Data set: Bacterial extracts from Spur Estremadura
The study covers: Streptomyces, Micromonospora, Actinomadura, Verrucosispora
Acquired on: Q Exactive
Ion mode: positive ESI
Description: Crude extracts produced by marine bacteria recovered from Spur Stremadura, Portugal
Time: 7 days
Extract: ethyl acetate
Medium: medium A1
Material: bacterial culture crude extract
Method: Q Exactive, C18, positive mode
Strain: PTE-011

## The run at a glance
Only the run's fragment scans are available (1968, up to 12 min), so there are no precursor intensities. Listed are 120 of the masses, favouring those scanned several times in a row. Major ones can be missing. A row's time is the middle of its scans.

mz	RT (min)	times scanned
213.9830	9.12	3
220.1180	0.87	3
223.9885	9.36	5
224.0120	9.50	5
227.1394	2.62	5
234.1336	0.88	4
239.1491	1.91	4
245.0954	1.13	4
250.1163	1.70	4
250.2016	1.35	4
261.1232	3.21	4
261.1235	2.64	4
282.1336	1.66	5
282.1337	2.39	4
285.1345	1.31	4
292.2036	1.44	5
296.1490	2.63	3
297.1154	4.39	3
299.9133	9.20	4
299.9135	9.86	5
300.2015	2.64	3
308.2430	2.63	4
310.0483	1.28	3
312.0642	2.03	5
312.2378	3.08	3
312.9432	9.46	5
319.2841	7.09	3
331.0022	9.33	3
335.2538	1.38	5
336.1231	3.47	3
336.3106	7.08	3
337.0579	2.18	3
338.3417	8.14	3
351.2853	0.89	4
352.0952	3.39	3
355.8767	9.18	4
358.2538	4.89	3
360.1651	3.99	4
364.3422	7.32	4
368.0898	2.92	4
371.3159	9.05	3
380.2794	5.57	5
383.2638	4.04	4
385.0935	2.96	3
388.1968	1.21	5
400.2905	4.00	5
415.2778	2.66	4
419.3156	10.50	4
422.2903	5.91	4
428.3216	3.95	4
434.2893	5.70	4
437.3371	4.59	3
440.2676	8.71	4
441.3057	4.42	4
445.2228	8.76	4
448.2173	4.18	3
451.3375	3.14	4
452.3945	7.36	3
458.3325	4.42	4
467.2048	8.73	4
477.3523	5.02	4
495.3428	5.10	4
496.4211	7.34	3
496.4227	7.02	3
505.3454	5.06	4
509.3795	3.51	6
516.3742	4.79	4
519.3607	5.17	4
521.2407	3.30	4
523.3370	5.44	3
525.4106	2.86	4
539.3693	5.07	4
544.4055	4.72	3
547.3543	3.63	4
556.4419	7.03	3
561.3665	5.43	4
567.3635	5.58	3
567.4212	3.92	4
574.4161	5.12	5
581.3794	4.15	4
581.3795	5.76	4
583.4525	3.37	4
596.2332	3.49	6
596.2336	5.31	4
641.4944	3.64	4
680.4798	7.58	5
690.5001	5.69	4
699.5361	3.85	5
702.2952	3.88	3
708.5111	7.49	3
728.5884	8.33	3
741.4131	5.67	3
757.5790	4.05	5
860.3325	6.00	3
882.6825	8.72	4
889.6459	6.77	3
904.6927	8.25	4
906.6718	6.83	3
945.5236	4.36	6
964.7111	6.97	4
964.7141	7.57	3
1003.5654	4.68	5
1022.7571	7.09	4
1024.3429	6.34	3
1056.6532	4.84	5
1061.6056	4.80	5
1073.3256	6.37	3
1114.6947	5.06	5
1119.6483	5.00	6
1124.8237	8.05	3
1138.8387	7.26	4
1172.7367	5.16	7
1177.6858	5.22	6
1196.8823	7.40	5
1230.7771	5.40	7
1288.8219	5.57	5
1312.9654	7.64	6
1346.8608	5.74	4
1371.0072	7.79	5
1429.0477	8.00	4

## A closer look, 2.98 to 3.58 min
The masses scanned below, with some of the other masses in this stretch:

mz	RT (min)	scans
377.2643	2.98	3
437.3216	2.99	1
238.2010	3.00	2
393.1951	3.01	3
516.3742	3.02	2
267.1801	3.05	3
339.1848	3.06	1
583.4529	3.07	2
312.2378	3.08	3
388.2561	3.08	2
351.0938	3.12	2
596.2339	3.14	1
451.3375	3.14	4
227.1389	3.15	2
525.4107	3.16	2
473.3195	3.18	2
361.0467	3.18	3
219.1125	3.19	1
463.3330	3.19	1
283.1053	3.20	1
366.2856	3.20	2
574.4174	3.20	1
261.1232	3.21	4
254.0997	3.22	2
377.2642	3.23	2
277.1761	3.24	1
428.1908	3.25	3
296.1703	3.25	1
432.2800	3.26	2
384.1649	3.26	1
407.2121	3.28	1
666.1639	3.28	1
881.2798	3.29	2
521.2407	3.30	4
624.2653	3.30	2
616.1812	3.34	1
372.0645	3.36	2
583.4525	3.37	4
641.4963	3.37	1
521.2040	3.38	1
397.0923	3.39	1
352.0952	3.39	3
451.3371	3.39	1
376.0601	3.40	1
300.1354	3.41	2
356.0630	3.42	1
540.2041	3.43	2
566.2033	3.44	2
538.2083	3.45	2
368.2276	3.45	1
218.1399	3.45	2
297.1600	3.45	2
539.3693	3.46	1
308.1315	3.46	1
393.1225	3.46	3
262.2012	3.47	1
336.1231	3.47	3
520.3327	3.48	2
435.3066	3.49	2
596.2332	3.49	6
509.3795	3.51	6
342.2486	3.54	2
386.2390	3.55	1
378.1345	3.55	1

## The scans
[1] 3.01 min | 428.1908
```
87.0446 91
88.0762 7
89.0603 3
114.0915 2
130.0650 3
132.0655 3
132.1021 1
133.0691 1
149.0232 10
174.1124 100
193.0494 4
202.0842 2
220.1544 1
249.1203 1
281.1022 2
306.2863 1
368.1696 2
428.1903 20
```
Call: Tentative composition C20H30NO9+.
Structure candidates for C20H29NO9 [M+H]+, most likely first: CC(=O)OCCN(CCO)CCOC(=O)c1ccccc1C(=O)OCCOCCO (in silico) (0.10); other (0.90)
Annotated peaks: 87.0446 C4H7O2+; 88.0762 C4H10NO+; 149.0232 C8H5O3+; 174.1124 C8H16NO3+; 428.1903 C20H30NO9+ precursor

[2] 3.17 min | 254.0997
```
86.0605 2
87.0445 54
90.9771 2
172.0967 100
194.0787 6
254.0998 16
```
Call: Tentatively 2-[acetyl(2-acetyloxyethyl)amino]ethyl acetate, CC(=O)OCCN(CCOC(C)=O)C(C)=O (C10H17NO5, [M+Na]+). Class: Carboxylic acids and derivatives.
Structure candidates for C10H17NO5 [M+Na]+, most likely first: 2-[acetyl(2-acetyloxyethyl)amino]ethyl acetate, CC(=O)OCCN(CCOC(C)=O)C(C)=O (0.65); other (0.35)
Annotated peaks: 87.0445 C4H7O2+; 172.0967 C8H14NO3+; 194.0787 C8H13NNaO3+; 254.0998 C10H17NNaO5+ precursor

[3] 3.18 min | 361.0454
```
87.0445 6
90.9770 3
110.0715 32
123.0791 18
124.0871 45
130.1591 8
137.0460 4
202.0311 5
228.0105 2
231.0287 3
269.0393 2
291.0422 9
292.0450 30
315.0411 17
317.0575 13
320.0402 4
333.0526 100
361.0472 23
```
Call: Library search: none. No confident formula. Losses from the precursor: CH2O2 to 315.0411. Fragments with one fitting formula: 130.1591 C8H20N+, 124.0871 C6H10N3+, 110.0715 C5H8N3+, 87.0445 C4H7O2+. Possible markers: 110.0715 (histidine immonium).

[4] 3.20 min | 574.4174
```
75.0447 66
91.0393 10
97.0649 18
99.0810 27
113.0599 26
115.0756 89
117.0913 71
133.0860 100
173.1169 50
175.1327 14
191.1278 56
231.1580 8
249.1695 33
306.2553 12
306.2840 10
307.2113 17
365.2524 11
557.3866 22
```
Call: Ion C27H60NO11+, likely [M+NH4]+ of C27H56O11; structure open.
Annotated peaks: 75.0447 C3H7O2+; 91.0393 C3H7O3+; 97.0649 C6H9O+; 99.0810 C6H11O+; 113.0599 C6H9O2+; 115.0756 C6H11O2+; 117.0913 C6H13O2+; 133.0860 C6H13O3+; 173.1169 C9H17O3+; 175.1327 C9H19O3+; 191.1278 C9H19O4+; 249.1695 C12H25O5+; 306.2553 C20H34O2+•; 307.2113 C15H31O6+

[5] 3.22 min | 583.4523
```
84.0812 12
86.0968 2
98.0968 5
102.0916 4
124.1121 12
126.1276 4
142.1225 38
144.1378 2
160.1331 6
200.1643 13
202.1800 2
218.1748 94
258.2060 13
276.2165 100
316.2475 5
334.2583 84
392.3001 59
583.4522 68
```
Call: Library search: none. Formula candidates: C29H63N2O9+ 0.11. Fragments with one fitting formula: 124.1121 C8H14N+, 84.0812 C5H10N+.

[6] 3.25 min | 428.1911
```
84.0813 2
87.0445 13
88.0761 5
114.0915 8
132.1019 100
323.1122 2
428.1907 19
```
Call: Tentative composition C20H30NO9+.
Annotated peaks: 87.0445 C4H7O2+; 88.0761 C4H10NO+; 114.0915 C6H12NO+; 132.1019 C6H14NO2+; 428.1907 C20H30NO9+ precursor

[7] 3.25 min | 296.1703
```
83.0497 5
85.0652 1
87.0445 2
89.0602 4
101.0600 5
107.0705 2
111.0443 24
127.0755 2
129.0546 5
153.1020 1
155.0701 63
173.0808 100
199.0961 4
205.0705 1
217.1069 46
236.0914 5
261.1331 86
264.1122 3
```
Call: Composition C12H26NO7+; not identified further.
Annotated peaks: 83.0497 C5H7O+; 89.0602 C4H9O2+; 101.0600 C5H9O2+; 111.0443 C6H7O2+; 129.0546 C6H9O3+; 155.0701 C8H11O3+; 199.0961 C10H15O4+; 217.1069 C10H17O5+; 261.1331 C12H21O6+

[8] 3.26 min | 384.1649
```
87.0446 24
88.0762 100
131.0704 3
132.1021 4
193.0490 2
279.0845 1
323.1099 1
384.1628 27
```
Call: Tentative composition C18H26NO8+.
Annotated peaks: 87.0446 C4H7O2+; 88.0762 C4H10NO+; 132.1021 C6H14NO2+; 384.1628 C18H26NO8+ precursor

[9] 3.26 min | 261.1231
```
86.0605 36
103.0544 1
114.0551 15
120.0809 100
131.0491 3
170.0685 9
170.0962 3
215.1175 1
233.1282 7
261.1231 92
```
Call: Formula C14H16N2O3, ion [M+H]+. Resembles cyclo(Phe-4-Hyp) (O=C1NC(Cc2ccccc2)C(=O)N2CC(O)CC12) but not peak for peak; possibly an isomer. Ambiguous: cyclo(-L-Phe-D-6-Hyp) (O=C1C(Cc2ccccc2)NC(=O)C2(O)CCCN12) fits too. Belongs to Organic acids and derivatives > Carboxylic acids and derivatives.
Annotated peaks: 103.0544 C8H7+; 114.0551 C5H8NO2+; 120.0809 C8H10N+; 131.0491 C9H7O+; 215.1175 C13H15N2O+; 233.1282 C13H17N2O2+; 261.1231 C14H17N2O3+ precursor

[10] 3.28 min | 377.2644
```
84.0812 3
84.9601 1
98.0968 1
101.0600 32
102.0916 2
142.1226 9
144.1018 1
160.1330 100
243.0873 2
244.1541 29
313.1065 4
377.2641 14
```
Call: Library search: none. Formula candidates: C18H37N2O6+ 0.77. Assuming C18H37N2O6+: peaks explained: 244.1541 C12H22NO4+, 160.1330 C8H18NO2+, 142.1226 C8H16NO+, 101.0600 C5H9O2+.

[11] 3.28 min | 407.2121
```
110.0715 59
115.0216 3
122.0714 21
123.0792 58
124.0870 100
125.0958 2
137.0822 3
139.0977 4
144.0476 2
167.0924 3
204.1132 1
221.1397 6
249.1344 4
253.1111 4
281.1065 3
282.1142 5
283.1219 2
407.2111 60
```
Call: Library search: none. No confident formula. Fragments with one fitting formula: 124.0870 C6H10N3+, 122.0714 C6H8N3+, 110.0715 C5H8N3+. Possible markers: 110.0715 (histidine immonium).

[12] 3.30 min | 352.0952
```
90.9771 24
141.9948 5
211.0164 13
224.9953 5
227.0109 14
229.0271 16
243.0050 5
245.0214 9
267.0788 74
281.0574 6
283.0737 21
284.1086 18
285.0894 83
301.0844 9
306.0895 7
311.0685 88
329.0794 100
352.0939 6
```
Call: Reads as iron adduct ion (FeC14H22N3O4+). A better scan would help confirm this.

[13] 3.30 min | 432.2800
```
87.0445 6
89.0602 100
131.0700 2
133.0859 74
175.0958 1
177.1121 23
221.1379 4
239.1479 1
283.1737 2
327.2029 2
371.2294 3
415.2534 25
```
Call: Likely Nonaethylene glycol, OCCOCCOCCOCCOCCOCCOCCOCCOCCO (C18H38O10, [M+NH4]+). Class: Organooxygen compounds.
Structure candidates for C18H38O10 [M+NH4]+, most likely first: Nonaethylene glycol, OCCOCCOCCOCCOCCOCCOCCOCCOCCO (0.88); other (0.12)
Annotated peaks: 87.0445 C4H7O2+; 89.0602 C4H9O2+; 133.0859 C6H13O3+; 177.1121 C8H17O4+; 415.2534 C18H39O10+

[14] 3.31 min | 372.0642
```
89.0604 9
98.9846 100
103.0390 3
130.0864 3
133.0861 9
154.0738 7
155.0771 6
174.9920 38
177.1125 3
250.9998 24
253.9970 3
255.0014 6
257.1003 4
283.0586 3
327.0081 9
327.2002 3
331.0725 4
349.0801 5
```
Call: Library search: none. No confident formula. Fragments with one fitting formula: 133.0861 C6H13O3+, 89.0604 C4H9O2+.

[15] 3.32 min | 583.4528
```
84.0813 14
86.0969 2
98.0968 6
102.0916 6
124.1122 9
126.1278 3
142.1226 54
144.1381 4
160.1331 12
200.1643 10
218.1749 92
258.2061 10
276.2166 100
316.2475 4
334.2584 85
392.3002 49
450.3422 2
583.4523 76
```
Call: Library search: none. No confident formula. Fragments with one fitting formula: 124.1122 C8H14N+, 102.0916 C5H12NO+, 98.0968 C6H12N+, 84.0813 C5H10N+.

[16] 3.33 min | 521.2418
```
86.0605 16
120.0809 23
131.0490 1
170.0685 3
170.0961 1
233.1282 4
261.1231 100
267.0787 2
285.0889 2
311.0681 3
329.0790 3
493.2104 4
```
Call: Comes out with scan 9, and together they fit one molecule, C14H16N2O3, as [M+H]+ there and [2M+H]+ here. From this scan alone: The ion at 261.1231 would be the monomer if this is a proton-bound dimer. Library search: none. No confident formula. Fragments with one fitting formula: 120.0809 C8H10N+, 86.0605 C4H8NO+. Possible markers: 120.0809 (phenylalanine immonium).

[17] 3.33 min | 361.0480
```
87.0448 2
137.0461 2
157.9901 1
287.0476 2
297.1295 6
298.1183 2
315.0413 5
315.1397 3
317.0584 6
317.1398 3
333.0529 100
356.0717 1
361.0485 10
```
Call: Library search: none. Formula candidates: C17H14O7P+ 0.11. Losses from the precursor: CO to 333.0529.

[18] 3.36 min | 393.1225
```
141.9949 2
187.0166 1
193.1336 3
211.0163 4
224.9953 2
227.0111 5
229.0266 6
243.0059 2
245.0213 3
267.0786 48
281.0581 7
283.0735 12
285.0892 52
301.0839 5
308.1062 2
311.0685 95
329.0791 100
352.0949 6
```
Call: Reads as iron adduct ion (FeC18H27NO5+).

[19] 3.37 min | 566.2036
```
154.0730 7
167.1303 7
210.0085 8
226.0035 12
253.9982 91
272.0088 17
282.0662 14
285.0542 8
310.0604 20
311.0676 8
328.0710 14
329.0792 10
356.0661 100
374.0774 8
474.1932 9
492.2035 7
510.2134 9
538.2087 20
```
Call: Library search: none. No confident formula. Losses from the precursor: CO to 538.2087.

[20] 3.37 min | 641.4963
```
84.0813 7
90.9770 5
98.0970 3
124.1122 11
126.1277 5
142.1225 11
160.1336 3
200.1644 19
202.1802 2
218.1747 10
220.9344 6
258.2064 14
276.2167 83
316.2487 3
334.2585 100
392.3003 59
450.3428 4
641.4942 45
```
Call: Tentative composition C32H69N2O10+.
Annotated peaks: 84.0813 C5H10N+; 124.1122 C8H14N+; 126.1277 C8H16N+; 142.1225 C8H16NO+; 200.1644 C11H22NO2+; 218.1747 C11H24NO3+; 258.2064 C14H28NO3+; 276.2167 C14H30NO4+; 334.2585 C17H36NO5+; 392.3003 C20H42NO6+; 641.4942 C32H69N2O10+ precursor

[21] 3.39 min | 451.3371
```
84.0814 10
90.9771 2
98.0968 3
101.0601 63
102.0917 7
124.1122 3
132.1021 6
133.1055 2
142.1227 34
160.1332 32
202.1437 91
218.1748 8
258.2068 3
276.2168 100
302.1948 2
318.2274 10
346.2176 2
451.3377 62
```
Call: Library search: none. Formula candidates: C22H47N2O7+ 0.31. Fragments with one fitting formula: 142.1227 C8H16NO+, 132.1021 C6H14NO2+, 102.0917 C5H12NO+, 101.0601 C5H9O2+, 84.0814 C5H10N+.

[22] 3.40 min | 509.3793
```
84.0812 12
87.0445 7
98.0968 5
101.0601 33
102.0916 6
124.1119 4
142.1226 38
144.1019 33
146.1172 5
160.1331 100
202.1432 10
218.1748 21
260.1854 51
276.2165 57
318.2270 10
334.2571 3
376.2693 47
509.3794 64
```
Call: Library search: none. Formula candidates: C25H53N2O8+ 0.14. Fragments with one fitting formula: 144.1019 C7H14NO2+, 102.0916 C5H12NO+, 101.0601 C5H9O2+, 98.0968 C6H12N+, 87.0445 C4H7O2+, 84.0812 C5H10N+.

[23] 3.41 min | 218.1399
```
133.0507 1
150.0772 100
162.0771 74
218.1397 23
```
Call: Tentatively 9-methyl-N-(3-methylbut-2-enyl)purin-6-amine, CC(C)=CCNc1ncnc2c1ncn2C (C11H15N5, [M+H]+).
Structure candidates for C11H15N5 [M+H]+, most likely first: 9-methyl-N-(3-methylbut-2-enyl)purin-6-amine, CC(C)=CCNc1ncnc2c1ncn2C (0.51); CC(C)=CCNc1ncnc2c1cnn2C (0.07); 7-methyl-N-(3-methylbut-2-enyl)purin-6-amine, CC(C)=CCNc1ncnc2ncn(C)c12 (0.07); other (0.35)
Annotated peaks: 150.0772 C6H8N5+; 162.0771 C7H8N5+; 218.1397 C11H16N5+ precursor

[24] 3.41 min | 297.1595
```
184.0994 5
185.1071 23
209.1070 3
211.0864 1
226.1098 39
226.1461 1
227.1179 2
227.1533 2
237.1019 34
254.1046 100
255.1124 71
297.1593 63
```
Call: Ion C18H21N2O2+, likely [M+H]+ of C18H20N2O2; structure open.
Annotated peaks: 185.1071 C12H13N2+; 226.1098 C14H14N2O+•; 237.1019 C15H13N2O+; 254.1046 C15H14N2O2+•; 255.1124 C15H15N2O2+; 297.1593 C18H21N2O2+ precursor

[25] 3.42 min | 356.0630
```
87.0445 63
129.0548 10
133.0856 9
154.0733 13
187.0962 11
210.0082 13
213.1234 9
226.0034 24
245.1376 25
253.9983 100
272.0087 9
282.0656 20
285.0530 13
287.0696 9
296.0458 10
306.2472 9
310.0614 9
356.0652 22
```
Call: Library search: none. No confident formula. Fragments with one fitting formula: 129.0548 C6H9O3+, 87.0445 C4H7O2+.

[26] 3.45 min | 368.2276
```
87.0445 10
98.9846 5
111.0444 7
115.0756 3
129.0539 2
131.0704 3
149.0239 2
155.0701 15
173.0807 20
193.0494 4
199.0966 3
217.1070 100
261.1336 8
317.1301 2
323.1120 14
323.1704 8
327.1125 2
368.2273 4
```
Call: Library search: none. Formula candidates: C16H34NO8+ 0.21. Fragments with one fitting formula: 111.0444 C6H7O2+, 87.0445 C4H7O2+.

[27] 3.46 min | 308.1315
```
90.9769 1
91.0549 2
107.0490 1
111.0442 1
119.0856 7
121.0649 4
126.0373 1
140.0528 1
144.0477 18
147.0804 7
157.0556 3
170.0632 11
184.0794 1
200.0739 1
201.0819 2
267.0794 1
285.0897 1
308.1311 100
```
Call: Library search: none. Formula candidates: C16H22NO3S+ 0.88. The first would be C16H21NO3S as [M+H]+. Assuming C16H22NO3S+: assigned ions: 200.0739 C9H14NO2S+, 184.0794 C9H14NOS+, 170.0632 C8H12NOS+, 147.0804 C10H11O+, 144.0477 C6H10NOS+, 140.0528 C7H10NS+, 126.0373 C6H8NS+, 121.0649 C8H9O+, 119.0856 C9H11+, 111.0442 C6H7O2+, 107.0490 C7H7O+, 91.0549 C7H7+.

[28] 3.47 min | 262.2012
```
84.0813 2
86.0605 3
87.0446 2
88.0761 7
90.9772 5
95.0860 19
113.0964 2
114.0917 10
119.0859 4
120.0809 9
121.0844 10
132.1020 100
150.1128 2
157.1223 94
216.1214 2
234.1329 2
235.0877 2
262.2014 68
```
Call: Likely 2-[bis(2-hydroxyethyl)amino]ethyl heptanoate, CCCCCCC(=O)OCCN(CCO)CCO (C13H27NO4, [M+H]+). Class: Fatty Acyls.
Structure candidates for C13H27NO4 [M+H]+, most likely first: 2-[bis(2-hydroxyethyl)amino]ethyl heptanoate, CCCCCCC(=O)OCCN(CCO)CCO (0.71); other (0.29)
Annotated peaks: 88.0761 C4H10NO+; 95.0860 C7H11+; 114.0917 C6H12NO+; 119.0859 C9H11+; 120.0809 C8H10N+; 132.1020 C6H14NO2+; 157.1223 C9H17O2+; 262.2014 C13H28NO4+ precursor

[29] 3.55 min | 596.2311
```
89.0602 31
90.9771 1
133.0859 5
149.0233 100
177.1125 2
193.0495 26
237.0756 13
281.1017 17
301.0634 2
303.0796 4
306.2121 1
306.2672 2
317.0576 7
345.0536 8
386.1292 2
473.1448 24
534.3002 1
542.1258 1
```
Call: Ion C28H38NO13+, likely [M+NH4]+ of C28H34O13; structure open.
Structure candidates for C28H34O13 [M+NH4]+, most likely first: O=C(OCCOCCO)c1ccccc1C(=O)OCCOCCOC(=O)c1ccccc1C(=O)OCCOCCO (0.16); other (0.84)
Annotated peaks: 89.0602 C4H9O2+; 133.0859 C6H13O3+; 149.0233 C8H5O3+; 193.0495 C10H9O4+; 237.0756 C12H13O5+; 281.1017 C14H17O6+

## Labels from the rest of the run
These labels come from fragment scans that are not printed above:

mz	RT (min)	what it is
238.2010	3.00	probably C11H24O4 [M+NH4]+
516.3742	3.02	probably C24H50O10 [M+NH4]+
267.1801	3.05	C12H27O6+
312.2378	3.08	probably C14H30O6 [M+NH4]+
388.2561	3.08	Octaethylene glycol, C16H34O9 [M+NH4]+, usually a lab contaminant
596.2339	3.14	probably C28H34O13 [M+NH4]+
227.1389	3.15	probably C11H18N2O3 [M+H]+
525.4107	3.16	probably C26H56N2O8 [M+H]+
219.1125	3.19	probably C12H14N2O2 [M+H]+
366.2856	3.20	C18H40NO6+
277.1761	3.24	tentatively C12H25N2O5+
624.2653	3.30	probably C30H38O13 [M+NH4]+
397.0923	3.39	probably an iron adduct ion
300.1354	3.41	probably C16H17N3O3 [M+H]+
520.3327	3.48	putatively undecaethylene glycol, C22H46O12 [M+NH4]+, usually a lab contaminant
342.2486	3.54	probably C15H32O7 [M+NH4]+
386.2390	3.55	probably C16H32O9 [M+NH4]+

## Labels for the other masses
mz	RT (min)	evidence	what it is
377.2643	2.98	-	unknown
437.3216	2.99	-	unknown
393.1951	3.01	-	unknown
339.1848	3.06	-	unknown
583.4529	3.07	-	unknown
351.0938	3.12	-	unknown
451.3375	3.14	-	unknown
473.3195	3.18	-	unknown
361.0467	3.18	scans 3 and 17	unknown
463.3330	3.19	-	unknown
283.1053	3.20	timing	probably [M+Na]+ of the molecule that gives 261.1232 (tentatively cyclo(Phe-4-Hyp) or an isomer)
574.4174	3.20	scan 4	probably C27H56O11 [M+NH4]+
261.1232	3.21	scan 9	tentatively cyclo(Phe-4-Hyp) or an isomer, C14H16N2O3 [M+H]+
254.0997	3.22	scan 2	tentatively 2-[acetyl(2-acetyloxyethyl)amino]ethyl acetate, C10H17NO5 [M+Na]+, usually a lab contaminant
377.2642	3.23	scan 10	unknown
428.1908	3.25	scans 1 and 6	tentatively C20H30NO9+
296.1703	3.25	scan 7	C12H26NO7+
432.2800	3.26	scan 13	likely Nonaethylene glycol, C18H38O10 [M+NH4]+, usually a lab contaminant
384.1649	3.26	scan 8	tentatively C18H26NO8+
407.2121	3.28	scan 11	unknown
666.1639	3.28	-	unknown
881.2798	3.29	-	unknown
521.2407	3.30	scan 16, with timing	probably [2M+H]+ of the molecule that gives 261.1232 (tentatively cyclo(Phe-4-Hyp) or an isomer)
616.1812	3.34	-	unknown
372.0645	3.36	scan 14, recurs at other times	unknown (perhaps background, or a peak's tail)
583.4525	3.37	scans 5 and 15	unknown
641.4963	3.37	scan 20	tentatively C32H69N2O10+
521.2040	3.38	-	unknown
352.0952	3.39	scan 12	probably an iron adduct ion
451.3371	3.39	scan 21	unknown
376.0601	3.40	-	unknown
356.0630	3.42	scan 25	unknown
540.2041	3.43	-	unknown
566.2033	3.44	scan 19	unknown
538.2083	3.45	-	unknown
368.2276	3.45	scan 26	unknown
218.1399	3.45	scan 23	tentatively 9-methyl-N-(3-methylbut-2-enyl)purin-6-amine, C11H15N5 [M+H]+
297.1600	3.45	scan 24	probably C18H20N2O2 [M+H]+
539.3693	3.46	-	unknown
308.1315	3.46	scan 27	unknown
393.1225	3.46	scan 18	probably an iron adduct ion
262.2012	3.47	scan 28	likely 2-[bis(2-hydroxyethyl)amino]ethyl heptanoate, C13H27NO4 [M+H]+
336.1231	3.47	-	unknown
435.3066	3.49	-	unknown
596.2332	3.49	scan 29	probably C28H34O13 [M+NH4]+
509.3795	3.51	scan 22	unknown
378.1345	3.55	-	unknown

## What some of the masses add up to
- At 3.21 min, 3 masses probably come from one molecule, tentatively cyclo(Phe-4-Hyp) or an isomer (C14H16N2O3): 261.1232 [M+H]+, 283.1053 [M+Na]+ and 521.2407 [2M+H]+.